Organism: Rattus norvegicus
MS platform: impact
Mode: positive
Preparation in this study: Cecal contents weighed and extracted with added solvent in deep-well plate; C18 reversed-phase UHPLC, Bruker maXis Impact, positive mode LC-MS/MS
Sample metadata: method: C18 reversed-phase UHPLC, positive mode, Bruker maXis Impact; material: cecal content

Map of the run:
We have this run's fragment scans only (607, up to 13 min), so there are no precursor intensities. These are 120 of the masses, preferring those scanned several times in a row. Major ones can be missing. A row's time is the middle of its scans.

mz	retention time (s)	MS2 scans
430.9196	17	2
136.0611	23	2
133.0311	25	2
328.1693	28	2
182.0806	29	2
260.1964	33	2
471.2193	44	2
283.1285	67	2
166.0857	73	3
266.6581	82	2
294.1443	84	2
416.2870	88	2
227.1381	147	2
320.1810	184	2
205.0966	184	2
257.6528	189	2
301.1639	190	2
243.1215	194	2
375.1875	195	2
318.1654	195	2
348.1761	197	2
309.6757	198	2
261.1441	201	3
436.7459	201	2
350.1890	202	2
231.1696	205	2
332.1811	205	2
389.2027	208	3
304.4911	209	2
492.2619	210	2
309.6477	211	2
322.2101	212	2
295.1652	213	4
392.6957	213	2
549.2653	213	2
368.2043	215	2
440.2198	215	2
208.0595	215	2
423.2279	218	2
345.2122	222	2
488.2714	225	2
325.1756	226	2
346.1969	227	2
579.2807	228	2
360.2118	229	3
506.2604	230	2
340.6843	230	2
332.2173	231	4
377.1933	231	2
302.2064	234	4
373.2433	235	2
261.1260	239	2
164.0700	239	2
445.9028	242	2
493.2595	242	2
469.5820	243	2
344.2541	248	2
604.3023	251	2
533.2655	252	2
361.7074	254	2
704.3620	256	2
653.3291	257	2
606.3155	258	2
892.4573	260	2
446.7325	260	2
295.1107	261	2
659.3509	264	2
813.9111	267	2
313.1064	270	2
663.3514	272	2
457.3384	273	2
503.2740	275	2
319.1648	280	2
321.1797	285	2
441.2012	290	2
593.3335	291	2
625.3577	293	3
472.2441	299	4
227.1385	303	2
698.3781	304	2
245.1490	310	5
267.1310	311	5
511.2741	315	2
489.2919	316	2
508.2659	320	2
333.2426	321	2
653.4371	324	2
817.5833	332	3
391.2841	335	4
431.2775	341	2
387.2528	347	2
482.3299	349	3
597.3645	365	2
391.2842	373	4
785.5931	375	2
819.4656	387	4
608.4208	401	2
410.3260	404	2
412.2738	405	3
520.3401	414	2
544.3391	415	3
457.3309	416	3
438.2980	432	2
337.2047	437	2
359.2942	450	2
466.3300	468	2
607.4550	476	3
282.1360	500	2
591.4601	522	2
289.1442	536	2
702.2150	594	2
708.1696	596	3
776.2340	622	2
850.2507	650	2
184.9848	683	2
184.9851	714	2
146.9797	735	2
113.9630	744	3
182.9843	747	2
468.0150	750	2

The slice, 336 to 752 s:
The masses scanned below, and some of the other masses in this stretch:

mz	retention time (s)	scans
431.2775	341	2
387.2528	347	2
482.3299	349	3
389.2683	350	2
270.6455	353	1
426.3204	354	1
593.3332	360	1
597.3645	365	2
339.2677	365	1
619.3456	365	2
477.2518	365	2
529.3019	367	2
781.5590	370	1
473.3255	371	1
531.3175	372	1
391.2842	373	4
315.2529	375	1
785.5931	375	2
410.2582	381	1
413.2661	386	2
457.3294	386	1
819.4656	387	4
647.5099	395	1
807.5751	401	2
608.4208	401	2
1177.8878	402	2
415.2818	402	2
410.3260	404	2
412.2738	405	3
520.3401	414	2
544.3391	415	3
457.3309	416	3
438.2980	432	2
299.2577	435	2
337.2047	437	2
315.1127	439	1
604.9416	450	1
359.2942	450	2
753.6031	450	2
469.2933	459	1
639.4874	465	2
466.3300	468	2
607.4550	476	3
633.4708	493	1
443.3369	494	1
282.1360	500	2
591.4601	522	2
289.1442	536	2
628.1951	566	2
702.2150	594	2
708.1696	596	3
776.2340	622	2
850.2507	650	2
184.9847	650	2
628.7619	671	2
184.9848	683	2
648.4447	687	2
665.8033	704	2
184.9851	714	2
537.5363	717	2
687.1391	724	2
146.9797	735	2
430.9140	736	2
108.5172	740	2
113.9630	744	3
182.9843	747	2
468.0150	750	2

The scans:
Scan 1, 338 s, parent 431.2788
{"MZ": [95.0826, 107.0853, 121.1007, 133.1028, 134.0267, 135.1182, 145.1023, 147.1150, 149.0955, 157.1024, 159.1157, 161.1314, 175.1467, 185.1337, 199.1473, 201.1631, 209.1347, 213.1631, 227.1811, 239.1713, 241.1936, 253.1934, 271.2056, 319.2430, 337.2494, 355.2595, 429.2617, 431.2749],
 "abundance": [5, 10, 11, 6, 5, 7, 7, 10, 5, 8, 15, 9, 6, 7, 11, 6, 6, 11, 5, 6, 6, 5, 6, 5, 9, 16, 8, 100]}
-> Ion formula probably C26H39O5+.

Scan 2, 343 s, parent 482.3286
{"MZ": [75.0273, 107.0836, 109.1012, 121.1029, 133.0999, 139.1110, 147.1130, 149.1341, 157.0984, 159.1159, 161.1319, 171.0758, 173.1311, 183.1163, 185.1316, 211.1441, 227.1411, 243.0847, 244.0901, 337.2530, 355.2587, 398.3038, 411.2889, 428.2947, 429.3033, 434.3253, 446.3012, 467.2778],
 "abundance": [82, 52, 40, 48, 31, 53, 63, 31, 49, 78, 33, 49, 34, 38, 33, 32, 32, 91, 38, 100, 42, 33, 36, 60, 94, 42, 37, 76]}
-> Ion C27H48NO4S+, likely [M+H]+ of C27H47NO4S; structure open. Confidence 0.89. Likely class: Steroids and steroid derivatives. This scan alone may not settle the call.
Chance of each structure for C27H47NO4S [M+H]+: 0.45 CSCCNC(=O)CCC(C)C1CCC2C3C(O)C(O)C4CC(O)CCC4(C)C3CCC12C; 0.10 CSCCNC(=O)CCC(C)C1CCC2C3C(O)CC4CC(O)CCC4(C)C3CC(O)C12C; 0.04 CSCCNC1CCC2(C)C(C1)CC(O)C1C2CC(O)C2(C)C(C(C)CCC(=O)O)CCC12; 0.41 none of these
Assigned peaks: 109.1012 C8H13+; 133.0999 C10H13+; 139.1110 C9H15O+; 159.1159 C12H15+; 161.1319 C12H17+; 173.1311 C13H17+; 183.1163 C14H15+; 185.1316 C14H17+; 227.1411 C16H19O+; 398.3038 C26H40NO2+; 411.2889 C24H43O3S+ loss of C3H5NO; 428.2947 C27H42NOS+ loss of 3 H2O; 429.3033 C24H45O4S+ loss of C3H3N; 434.3253 C26H44NO4+ loss of CH4S

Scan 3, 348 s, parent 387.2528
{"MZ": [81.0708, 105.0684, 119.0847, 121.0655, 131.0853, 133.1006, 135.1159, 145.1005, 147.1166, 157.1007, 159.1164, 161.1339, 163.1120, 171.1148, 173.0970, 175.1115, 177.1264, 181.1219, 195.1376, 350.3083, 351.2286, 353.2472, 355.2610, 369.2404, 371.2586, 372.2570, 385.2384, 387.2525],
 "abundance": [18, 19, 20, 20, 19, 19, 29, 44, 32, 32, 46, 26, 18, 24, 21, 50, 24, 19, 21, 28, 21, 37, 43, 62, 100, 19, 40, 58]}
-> The ion is C24H35O4+. Confidence 0.99. Likely class: Steroids and steroid derivatives.
Assigned peaks: 119.0847 C9H11+; 131.0853 C10H11+; 133.1006 C10H13+; 135.1159 C10H15+; 145.1005 C11H13+; 147.1166 C11H15+; 157.1007 C12H13+; 159.1164 C12H15+; 163.1120 C11H15O+; 175.1115 C12H15O+; 177.1264 C12H17O+; 181.1219 C11H17O2+; 195.1376 C12H19O2+; 351.2286 C24H31O2+ loss of 2 H2O; 369.2404 C24H33O3+ loss of H2O; 387.2525 C24H35O4+ precursor

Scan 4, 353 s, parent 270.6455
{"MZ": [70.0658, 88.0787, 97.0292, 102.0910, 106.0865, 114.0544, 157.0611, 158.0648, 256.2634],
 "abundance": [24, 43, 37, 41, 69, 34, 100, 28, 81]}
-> No confident match or formula.

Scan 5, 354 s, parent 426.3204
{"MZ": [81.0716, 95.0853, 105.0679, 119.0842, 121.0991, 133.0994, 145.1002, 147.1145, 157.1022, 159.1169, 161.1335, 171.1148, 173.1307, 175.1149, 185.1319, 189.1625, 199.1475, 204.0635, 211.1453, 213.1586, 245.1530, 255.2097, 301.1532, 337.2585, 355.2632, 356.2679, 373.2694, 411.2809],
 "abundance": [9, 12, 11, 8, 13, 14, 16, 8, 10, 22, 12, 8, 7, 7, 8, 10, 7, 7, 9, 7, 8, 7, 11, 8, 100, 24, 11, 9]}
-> The ion is C24H44NO5+. Confidence 0.98. Likely class: Steroids and steroid derivatives.
Chance of each structure for C24H40O5 [M+NH4]+: 0.10 1beta,3alpha,7alpha-Trihydroxy-5beta-cholan-24-oic Acid, CC(CCC(=O)O)C1CCC2C3C(O)CC4CC(O)CC(O)C4(C)C3CCC12C; 0.04 cholic acid, CC(CCC(=O)O)C1CCC2C3C(O)CC4CC(O)CCC4(C)C3CC(O)C12C; 0.04 CC(CCC(=O)O)C1CCC2C3C(O)CC4CC(O)CCC4(C)C3C(O)CC12C; 0.04 avicholic acid, CC(CCC(=O)O)C1C(O)CC2C3C(O)CC4CC(O)CCC4(C)C3CCC21C; 0.78 none of these
Assigned peaks: 95.0853 C7H11+; 119.0842 C9H11+; 145.1002 C11H13+; 159.1169 C12H15+; 185.1319 C14H17+; 189.1625 C14H21+; 199.1475 C15H19+; 355.2632 C24H35O2+

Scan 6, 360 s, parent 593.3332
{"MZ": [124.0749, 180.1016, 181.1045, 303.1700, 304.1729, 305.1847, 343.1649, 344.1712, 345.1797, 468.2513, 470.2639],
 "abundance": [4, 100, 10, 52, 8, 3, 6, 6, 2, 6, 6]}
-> Tentatively Urobilinogen, CCC1=C(C)C(Cc2[nH]c(Cc3[nH]c(CC4NC(=O)C(C)=C4CC)c(C)c3CCC(=O)O)c(CCC(=O)O)c2C)NC1=O (C33H44N4O6, [M+H]+). Confidence 0.65. Likely class: Tetrapyrroles and derivatives.
Chance of each structure for C33H44N4O6 [M+H]+: 0.65 Urobilinogen, CCC1=C(C)C(Cc2[nH]c(Cc3[nH]c(CC4NC(=O)C(C)=C4CC)c(C)c3CCC(=O)O)c(CCC(=O)O)c2C)NC1=O; 0.06 CCC1=C(C)C(Cc2[nH]c(Cc3[nH]c(CC4NC(=O)C(CC)=C4C)c(C)c3CCC(=O)O)c(CCC(=O)O)c2C)NC1=O; 0.29 none of these
Assigned peaks: 124.0749 C7H10NO+; 180.1016 C10H14NO2+; 303.1700 C17H23N2O3+; 343.1649 C19H23N2O4+; 468.2513 C31H34NO3+; 470.2639 C26H36N3O5+

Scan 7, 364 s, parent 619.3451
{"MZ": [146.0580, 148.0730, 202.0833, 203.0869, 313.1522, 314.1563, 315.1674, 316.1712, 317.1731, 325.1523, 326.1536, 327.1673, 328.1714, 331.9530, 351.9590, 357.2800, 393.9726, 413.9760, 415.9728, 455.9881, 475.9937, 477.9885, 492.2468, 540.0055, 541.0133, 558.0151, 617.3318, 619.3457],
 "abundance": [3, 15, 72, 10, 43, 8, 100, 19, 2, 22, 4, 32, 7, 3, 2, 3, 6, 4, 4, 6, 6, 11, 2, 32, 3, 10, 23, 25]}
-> [M+Na]+ of C33H48N4O6, probably Stercobilinogen, CCC1C(=O)NC(Cc2[nH]c(Cc3[nH]c(CC4NC(=O)C(C)C4CC)c(C)c3CCC(=O)O)c(CCC(=O)O)c2C)C1C. Confidence 0.70.
Chance of each structure for C33H48N4O6 [M+Na]+: 0.70 Stercobilinogen, CCC1C(=O)NC(Cc2[nH]c(Cc3[nH]c(CC4NC(=O)C(C)C4CC)c(C)c3CCC(=O)O)c(CCC(=O)O)c2C)C1C; 0.30 none of these
Assigned peaks: 148.0730 C7H11NNaO+; 202.0833 C10H13NNaO2+; 619.3457 C33H48N4NaO6+ precursor

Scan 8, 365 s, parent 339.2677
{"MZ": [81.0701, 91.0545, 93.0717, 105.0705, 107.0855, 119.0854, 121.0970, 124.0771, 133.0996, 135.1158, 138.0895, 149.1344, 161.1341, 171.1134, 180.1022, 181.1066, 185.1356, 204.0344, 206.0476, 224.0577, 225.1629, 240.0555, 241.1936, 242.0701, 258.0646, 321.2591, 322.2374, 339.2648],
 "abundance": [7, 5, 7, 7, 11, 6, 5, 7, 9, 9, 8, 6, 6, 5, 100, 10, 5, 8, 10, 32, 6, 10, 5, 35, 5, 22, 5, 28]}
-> Ion formula probably C24H35O+. Possibly formed in the source. Much of the strong signal is not assigned to this ion.

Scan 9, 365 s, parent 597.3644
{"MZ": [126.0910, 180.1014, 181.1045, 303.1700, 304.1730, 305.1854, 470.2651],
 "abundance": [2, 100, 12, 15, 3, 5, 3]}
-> Comes out with scan 7, and together they fit one molecule, C33H48N4O6, as [M+Na]+ there and [M+H]+ here. [M+H]+ of C33H48N4O6, probably Stercobilinogen, CCC1C(=O)NC(Cc2[nH]c(Cc3[nH]c(CC4NC(=O)C(C)C4CC)c(C)c3CCC(=O)O)c(CCC(=O)O)c2C)C1C. Confidence 0.70. Likely class: Tetrapyrroles and derivatives.
Chance of each structure for C33H48N4O6 [M+H]+: 0.70 Stercobilinogen, CCC1C(=O)NC(Cc2[nH]c(Cc3[nH]c(CC4NC(=O)C(C)C4CC)c(C)c3CCC(=O)O)c(CCC(=O)O)c2C)C1C; 0.30 none of these
Assigned peaks: 180.1014 C10H14NO2+; 303.1700 C17H23N2O3+; 305.1854 C17H25N2O3+

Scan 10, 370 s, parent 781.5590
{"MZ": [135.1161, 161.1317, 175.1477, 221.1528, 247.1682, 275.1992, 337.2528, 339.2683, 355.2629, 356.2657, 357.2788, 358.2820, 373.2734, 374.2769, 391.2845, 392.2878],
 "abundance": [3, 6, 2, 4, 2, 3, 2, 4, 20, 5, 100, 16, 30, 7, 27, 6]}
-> The ion is C48H77O8+. Confidence 0.98. Likely class: Steroids and steroid derivatives.
Assigned peaks: 161.1317 C12H17+; 221.1528 C14H21O2+; 339.2683 C24H35O+; 355.2629 C24H35O2+; 357.2788 C24H37O2+; 373.2734 C24H37O3+; 391.2845 C24H39O4+

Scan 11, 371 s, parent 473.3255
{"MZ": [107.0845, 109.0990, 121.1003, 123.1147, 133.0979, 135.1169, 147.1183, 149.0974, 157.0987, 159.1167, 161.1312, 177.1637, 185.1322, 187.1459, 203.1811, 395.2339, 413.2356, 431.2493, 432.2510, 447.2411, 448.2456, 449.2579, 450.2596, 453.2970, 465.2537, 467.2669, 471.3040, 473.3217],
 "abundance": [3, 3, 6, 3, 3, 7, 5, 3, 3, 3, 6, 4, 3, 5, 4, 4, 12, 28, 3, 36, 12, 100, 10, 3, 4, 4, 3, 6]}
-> The ion is C29H45O5+. This scan alone may not settle the call. Much of the strong signal is not assigned to this ion.

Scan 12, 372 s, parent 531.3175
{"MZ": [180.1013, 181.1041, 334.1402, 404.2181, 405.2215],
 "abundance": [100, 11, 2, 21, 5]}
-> Tentative formulas, best first: C28H43N4O6+, score 0.09.

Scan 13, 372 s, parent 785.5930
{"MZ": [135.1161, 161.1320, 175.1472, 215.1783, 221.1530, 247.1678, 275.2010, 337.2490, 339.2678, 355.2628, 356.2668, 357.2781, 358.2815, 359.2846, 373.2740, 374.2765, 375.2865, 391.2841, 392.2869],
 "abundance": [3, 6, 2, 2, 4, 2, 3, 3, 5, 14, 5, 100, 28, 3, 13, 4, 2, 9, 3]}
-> The ion is C48H81O8+. Confidence 1.00. Likely class: Steroids and steroid derivatives.
Assigned peaks: 161.1320 C12H17+; 339.2678 C24H35O+; 355.2628 C24H35O2+; 357.2781 C24H37O2+; 373.2740 C24H37O3+; 391.2841 C24H39O4+

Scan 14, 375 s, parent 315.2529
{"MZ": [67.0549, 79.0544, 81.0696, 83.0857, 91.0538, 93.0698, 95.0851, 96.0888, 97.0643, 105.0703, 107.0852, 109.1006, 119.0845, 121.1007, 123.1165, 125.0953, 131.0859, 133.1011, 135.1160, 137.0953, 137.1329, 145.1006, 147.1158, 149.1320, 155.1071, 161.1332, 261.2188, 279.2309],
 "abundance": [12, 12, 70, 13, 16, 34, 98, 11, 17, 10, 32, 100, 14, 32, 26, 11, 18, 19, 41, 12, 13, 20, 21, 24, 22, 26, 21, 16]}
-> Ion C18H35O4+, likely [M+H]+ of C18H34O4; structure open. Confidence 0.87.
Chance of each structure for C18H34O4 [M+H]+: 0.11 18-hydroxy-(9,10)-epoxy-octadecanoate, O=C(O)CCCCCCCC1OC1CCCCCCCCO; 0.89 none of these
Assigned peaks: 67.0549 C5H7+; 79.0544 C6H7+; 81.0696 C6H9+; 83.0857 C6H11+; 91.0538 C7H7+; 93.0698 C7H9+; 95.0851 C7H11+; 97.0643 C6H9O+; 105.0703 C8H9+; 107.0852 C8H11+; 109.1006 C8H13+; 119.0845 C9H11+; 121.1007 C9H13+; 123.1165 C9H15+; 125.0953 C8H13O+; 131.0859 C10H11+; 133.1011 C10H13+; 135.1160 C10H15+; 137.0953 C9H13O+; 145.1006 C11H13+; 147.1158 C11H15+; 149.1320 C11H17+; 261.2188 C18H29O+ loss of 3 H2O; 279.2309 C18H31O2+ loss of 2 H2O

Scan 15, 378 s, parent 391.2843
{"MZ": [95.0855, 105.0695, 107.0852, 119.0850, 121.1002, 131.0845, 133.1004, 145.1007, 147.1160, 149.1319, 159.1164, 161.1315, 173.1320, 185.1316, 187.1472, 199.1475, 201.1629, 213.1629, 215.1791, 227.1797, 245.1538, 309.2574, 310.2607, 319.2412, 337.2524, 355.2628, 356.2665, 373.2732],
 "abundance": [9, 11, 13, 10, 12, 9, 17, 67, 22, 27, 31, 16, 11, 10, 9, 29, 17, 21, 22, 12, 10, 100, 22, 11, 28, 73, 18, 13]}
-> 12-Ketolithocholic acid, C24H38O4, [M+H]+, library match (level 2). SMILES CC(CCC(=O)O)C1CCC2C3CCC4CC(O)CCC4(C)C3CC(=O)C12C. (Lipids and lipid-like molecules > Steroids and steroid derivatives).
Assigned peaks: 95.0855 C7H11+; 105.0695 C8H9+; 107.0852 C8H11+; 119.0850 C9H11+; 121.1002 C9H13+; 131.0845 C10H11+; 133.1004 C10H13+; 145.1007 C11H13+; 147.1160 C11H15+; 149.1319 C11H17+; 159.1164 C12H15+; 161.1315 C12H17+; 173.1320 C13H17+; 185.1316 C14H17+; 187.1472 C14H19+; 199.1475 C15H19+; 201.1629 C15H21+; 213.1629 C16H21+; 215.1791 C16H23+; 227.1797 C17H23+; 245.1538 C16H21O2+; 309.2574 C23H33+; 319.2412 C24H31+; 337.2524 C24H33O+ loss of 3 H2O; 355.2628 C24H35O2+ loss of 2 H2O; 373.2732 C24H37O3+ loss of H2O

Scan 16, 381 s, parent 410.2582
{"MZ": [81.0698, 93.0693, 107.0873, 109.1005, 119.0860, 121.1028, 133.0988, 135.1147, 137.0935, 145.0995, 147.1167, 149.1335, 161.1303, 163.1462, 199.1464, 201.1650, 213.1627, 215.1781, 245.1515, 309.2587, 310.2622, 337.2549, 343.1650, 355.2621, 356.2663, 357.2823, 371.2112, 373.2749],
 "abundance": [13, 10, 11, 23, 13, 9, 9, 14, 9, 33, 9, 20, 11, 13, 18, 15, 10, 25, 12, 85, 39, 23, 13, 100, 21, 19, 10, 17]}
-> Small ions: 147.1167 C11H15+, 109.1005 C8H13+, 93.0693 C7H9+, 81.0698 C6H9+.

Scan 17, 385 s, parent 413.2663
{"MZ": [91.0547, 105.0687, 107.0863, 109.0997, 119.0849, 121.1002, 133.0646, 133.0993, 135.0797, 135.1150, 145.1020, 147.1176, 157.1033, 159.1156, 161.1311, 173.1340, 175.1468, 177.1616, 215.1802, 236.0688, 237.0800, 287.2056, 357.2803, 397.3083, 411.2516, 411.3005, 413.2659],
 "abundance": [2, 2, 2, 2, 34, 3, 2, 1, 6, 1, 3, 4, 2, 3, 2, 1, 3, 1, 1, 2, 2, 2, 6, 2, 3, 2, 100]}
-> Ion C24H38NaO4+, likely [M+Na]+ of C24H38O4; structure open. Confidence 0.79.
Chance of each structure for C24H38O4 [M+Na]+: 0.36 Apocholic acid, CC(CCC(=O)O)C1CCC2=C3CCC4CC(O)CCC4(C)C3CC(O)C21C; 0.07 3alpha,7beta-Dihydroxy-5beta-chol-22-en-24-oic Acid, CC(C=CC(=O)O)C1CCC2C3C(O)CC4CC(O)CCC4(C)C3CCC12C; 0.04 CC(C=CC(=O)O)C1CCC2C3CC(O)C4CC(O)CCC4(C)C3CCC12C (in silico); 0.53 none of these
Assigned peaks: 91.0547 C7H7+; 105.0687 C8H9+; 119.0849 C9H11+; 121.1002 C9H13+; 133.0646 C9H9O+; 135.0797 C9H11O+; 159.1156 C12H15+; 161.1311 C12H17+; 175.1468 C13H19+; 413.2659 C24H38NaO4+ precursor

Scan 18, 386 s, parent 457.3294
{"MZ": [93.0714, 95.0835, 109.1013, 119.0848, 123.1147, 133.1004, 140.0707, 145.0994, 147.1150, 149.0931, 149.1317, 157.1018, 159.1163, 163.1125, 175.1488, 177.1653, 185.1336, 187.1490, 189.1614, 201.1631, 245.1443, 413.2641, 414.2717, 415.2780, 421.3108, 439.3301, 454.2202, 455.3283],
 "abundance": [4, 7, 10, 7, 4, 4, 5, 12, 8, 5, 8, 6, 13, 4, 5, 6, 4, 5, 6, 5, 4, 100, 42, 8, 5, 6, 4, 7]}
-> Ion formula probably C29H45O4+. This scan alone may not settle the call. Much of the strong signal is not assigned to this ion.

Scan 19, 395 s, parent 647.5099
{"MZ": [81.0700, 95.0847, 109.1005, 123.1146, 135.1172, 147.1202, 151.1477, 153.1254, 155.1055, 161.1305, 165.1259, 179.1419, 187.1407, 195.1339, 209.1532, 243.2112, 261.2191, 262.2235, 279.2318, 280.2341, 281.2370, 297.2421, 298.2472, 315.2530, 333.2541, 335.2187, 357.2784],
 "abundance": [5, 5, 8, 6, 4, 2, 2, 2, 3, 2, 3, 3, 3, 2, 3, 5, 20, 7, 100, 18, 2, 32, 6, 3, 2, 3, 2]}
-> Ion formula probably C36H71O9+. Confidence 0.57.
Assigned peaks: 81.0700 C6H9+; 95.0847 C7H11+; 109.1005 C8H13+; 135.1172 C10H15+; 261.2191 C18H29O+; 279.2318 C18H31O2+; 297.2421 C18H33O3+

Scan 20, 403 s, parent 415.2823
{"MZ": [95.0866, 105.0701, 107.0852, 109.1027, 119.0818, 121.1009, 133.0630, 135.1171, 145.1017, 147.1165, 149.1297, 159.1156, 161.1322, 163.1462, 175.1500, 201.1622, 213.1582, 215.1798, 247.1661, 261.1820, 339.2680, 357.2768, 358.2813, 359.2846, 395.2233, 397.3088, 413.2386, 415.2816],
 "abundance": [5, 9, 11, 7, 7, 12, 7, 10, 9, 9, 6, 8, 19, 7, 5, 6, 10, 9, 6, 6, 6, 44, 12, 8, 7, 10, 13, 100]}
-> The ion is C24H40NaO4+. Confidence 1.00. Likely class: Steroids and steroid derivatives.
Assigned peaks: 105.0701 C8H9+; 107.0852 C8H11+; 121.1009 C9H13+; 135.1171 C10H15+; 147.1165 C11H15+; 159.1156 C12H15+; 161.1322 C12H17+; 201.1622 C15H21+; 247.1661 C14H24NaO2+; 261.1820 C15H26NaO2+; 339.2680 C24H35O+; 415.2816 C24H40NaO4+ precursor

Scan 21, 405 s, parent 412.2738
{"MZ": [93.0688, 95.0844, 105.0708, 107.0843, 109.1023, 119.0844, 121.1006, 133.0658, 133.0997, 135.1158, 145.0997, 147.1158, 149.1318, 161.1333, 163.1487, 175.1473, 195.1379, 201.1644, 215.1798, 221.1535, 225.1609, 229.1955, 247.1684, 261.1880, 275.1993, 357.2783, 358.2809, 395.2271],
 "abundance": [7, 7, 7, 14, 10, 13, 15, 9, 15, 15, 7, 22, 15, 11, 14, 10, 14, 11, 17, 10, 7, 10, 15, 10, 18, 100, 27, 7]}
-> Small ions: 149.1318 C11H17+, 147.1158 C11H15+, 145.0997 C11H13+, 135.1158 C10H15+, 133.0997 C10H13+, 121.1006 C9H13+, 119.0844 C9H11+, 107.0843 C8H11+, 95.0844 C7H11+, 93.0688 C7H9+.

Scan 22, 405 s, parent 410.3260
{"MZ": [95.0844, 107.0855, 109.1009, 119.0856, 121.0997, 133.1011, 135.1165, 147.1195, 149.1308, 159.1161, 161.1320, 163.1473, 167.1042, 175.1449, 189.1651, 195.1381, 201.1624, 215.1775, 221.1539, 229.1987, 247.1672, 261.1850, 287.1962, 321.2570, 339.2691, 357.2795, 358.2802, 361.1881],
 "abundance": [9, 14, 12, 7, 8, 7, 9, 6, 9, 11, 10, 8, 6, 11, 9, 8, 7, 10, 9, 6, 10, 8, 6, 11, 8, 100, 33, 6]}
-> The ion is C24H44NO4+.

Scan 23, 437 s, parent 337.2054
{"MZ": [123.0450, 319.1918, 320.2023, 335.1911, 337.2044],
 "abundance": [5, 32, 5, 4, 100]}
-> Ion formula probably C19H30ClN2O+. This scan alone may not settle the call. Confidence 0.70.
Chance of each structure for C19H29ClN2O [M+H]+: 0.27 CN1CCN(CC(c2cccc(Cl)c2)C2(O)CCCCC2)CC1; 0.73 none of these
Assigned peaks: 319.1918 C19H28ClN2+ loss of H2O; 337.2044 C19H30ClN2O+ precursor

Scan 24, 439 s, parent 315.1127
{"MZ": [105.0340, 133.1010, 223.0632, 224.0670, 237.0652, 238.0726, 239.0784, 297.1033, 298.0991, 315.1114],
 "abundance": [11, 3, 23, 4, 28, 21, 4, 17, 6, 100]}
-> Neutral losses: C6H6 to 237.0652. Small ions: 133.1010 C10H13+. Tentative formulas, best first: C17H16FN2O3+, score 0.80. The first would be C17H15FN2O3 as [M+H]+.

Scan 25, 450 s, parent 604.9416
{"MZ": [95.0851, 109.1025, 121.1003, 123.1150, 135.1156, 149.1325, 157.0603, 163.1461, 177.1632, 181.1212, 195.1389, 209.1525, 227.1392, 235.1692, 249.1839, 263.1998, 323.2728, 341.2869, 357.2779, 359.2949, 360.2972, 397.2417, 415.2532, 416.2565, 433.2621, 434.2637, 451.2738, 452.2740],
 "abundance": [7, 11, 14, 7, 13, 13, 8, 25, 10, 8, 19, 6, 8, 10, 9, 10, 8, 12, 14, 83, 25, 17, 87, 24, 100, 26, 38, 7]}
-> Small ions: 157.0603 C6H9N2O3+, 149.1325 C11H17+, 135.1156 C10H15+, 121.1003 C9H13+, 95.0851 C7H11+.

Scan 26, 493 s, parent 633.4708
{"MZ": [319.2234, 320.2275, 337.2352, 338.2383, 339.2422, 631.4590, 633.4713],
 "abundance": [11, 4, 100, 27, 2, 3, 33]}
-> Ion C36H66NaO7+, likely [M+Na]+ of C36H66O7; structure open. Confidence 0.71.
Chance of each structure for C36H66O7 [M+Na]+: 0.06 CCCCCC=CCC(O)C(O)CCCCCCCC(=O)OC(CCCCCCCC(=O)O)C(O)CC=CCCCCC (in silico); 0.03 CCCCCC=CCC(O)C(O)CCCCCCCC(=O)OC(CC=CCCCCC)C(O)CCCCCCCC(=O)O (in silico); 0.03 CCCCCCC(O)CC=CCCCCCCC(O)C(=O)OC(CCCCCCC=CCC(O)CCCCCC)C(=O)O (in silico); 0.88 none of these
Assigned peaks: 319.2234 C18H32NaO3+; 633.4713 C36H66NaO7+ precursor

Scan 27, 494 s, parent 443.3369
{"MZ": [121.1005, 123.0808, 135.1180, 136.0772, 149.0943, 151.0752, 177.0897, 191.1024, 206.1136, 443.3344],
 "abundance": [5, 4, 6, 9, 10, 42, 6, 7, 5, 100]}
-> Small ions: 123.0808 C8H11O+, 121.1005 C9H13+.

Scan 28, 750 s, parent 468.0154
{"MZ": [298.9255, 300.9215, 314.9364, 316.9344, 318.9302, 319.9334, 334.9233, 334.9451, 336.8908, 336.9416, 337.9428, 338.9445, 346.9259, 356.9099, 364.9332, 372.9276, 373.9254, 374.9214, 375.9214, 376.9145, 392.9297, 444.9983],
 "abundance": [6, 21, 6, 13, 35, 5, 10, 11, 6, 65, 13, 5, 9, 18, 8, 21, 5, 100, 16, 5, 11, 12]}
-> Likely inorganic or metal-containing ion. Confidence 0.80.

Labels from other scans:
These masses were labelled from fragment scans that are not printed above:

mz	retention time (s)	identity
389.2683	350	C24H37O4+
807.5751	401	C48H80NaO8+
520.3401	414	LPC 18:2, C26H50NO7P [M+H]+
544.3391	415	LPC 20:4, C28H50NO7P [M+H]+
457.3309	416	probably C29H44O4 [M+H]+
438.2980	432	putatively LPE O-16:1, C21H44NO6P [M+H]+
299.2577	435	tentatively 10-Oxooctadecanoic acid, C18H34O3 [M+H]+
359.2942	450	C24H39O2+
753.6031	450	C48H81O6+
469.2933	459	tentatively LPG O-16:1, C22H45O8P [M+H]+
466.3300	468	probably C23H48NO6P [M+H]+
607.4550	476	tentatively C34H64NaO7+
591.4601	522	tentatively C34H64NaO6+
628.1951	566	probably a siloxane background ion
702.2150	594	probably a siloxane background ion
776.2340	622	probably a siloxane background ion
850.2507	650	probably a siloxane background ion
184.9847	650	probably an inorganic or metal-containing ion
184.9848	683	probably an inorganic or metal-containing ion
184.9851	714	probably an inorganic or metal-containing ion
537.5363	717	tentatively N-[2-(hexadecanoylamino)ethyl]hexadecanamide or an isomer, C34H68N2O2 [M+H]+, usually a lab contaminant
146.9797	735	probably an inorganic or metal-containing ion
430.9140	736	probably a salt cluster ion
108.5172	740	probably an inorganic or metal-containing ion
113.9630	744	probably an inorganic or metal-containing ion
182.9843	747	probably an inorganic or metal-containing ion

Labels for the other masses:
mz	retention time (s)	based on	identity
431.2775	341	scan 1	tentatively C26H39O5+
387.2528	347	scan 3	C24H35O4+
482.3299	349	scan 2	probably C27H47NO4S [M+H]+
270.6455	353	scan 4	unknown
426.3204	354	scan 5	C24H44NO5+
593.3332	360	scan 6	tentatively Urobilinogen, C33H44N4O6 [M+H]+
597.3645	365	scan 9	likely Stercobilinogen, C33H48N4O6 [M+H]+
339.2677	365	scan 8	tentatively C24H35O+ (the spectrum may be mixed)
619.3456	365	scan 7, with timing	probably [M+Na]+ of the molecule that gives 597.3645 (likely Stercobilinogen)
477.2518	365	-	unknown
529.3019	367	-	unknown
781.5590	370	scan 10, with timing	probably [2M+H]+ of the molecule that gives 391.2842 (putatively 12-Ketolithocholic acid)
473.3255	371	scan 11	probably C29H45O5+ (the spectrum may be mixed)
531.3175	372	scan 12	unknown
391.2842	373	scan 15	putatively 12-Ketolithocholic acid, C24H38O4 [M+H]+
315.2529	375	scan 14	probably C18H34O4 [M+H]+
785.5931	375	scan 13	C48H81O8+
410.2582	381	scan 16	unknown
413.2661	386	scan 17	probably C24H38O4 [M+Na]+
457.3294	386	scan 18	tentatively C29H45O4+ (the spectrum may be mixed)
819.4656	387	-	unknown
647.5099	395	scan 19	tentatively C36H71O9+
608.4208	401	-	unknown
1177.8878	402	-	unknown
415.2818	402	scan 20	C24H40NaO4+
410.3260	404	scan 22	probably C24H44NO4+
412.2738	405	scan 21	unknown
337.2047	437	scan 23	tentatively C19H30ClN2O+
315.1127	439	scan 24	unknown
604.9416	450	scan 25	unknown
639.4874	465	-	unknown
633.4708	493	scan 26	probably C36H66O7 [M+Na]+
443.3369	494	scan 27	unknown
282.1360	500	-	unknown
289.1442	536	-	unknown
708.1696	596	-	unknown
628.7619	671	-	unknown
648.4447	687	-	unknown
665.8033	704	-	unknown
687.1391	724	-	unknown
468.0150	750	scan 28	probably an inorganic or metal-containing ion

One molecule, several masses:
- At 365 s, 2 masses probably come from one molecule, likely Stercobilinogen (C33H48N4O6): 597.3645 [M+H]+ and 619.3456 [M+Na]+.
- At 373 s, 2 masses probably come from one molecule, putatively 12-Ketolithocholic acid (C24H38O4): 391.2842 [M+H]+ and 781.5590 [2M+H]+.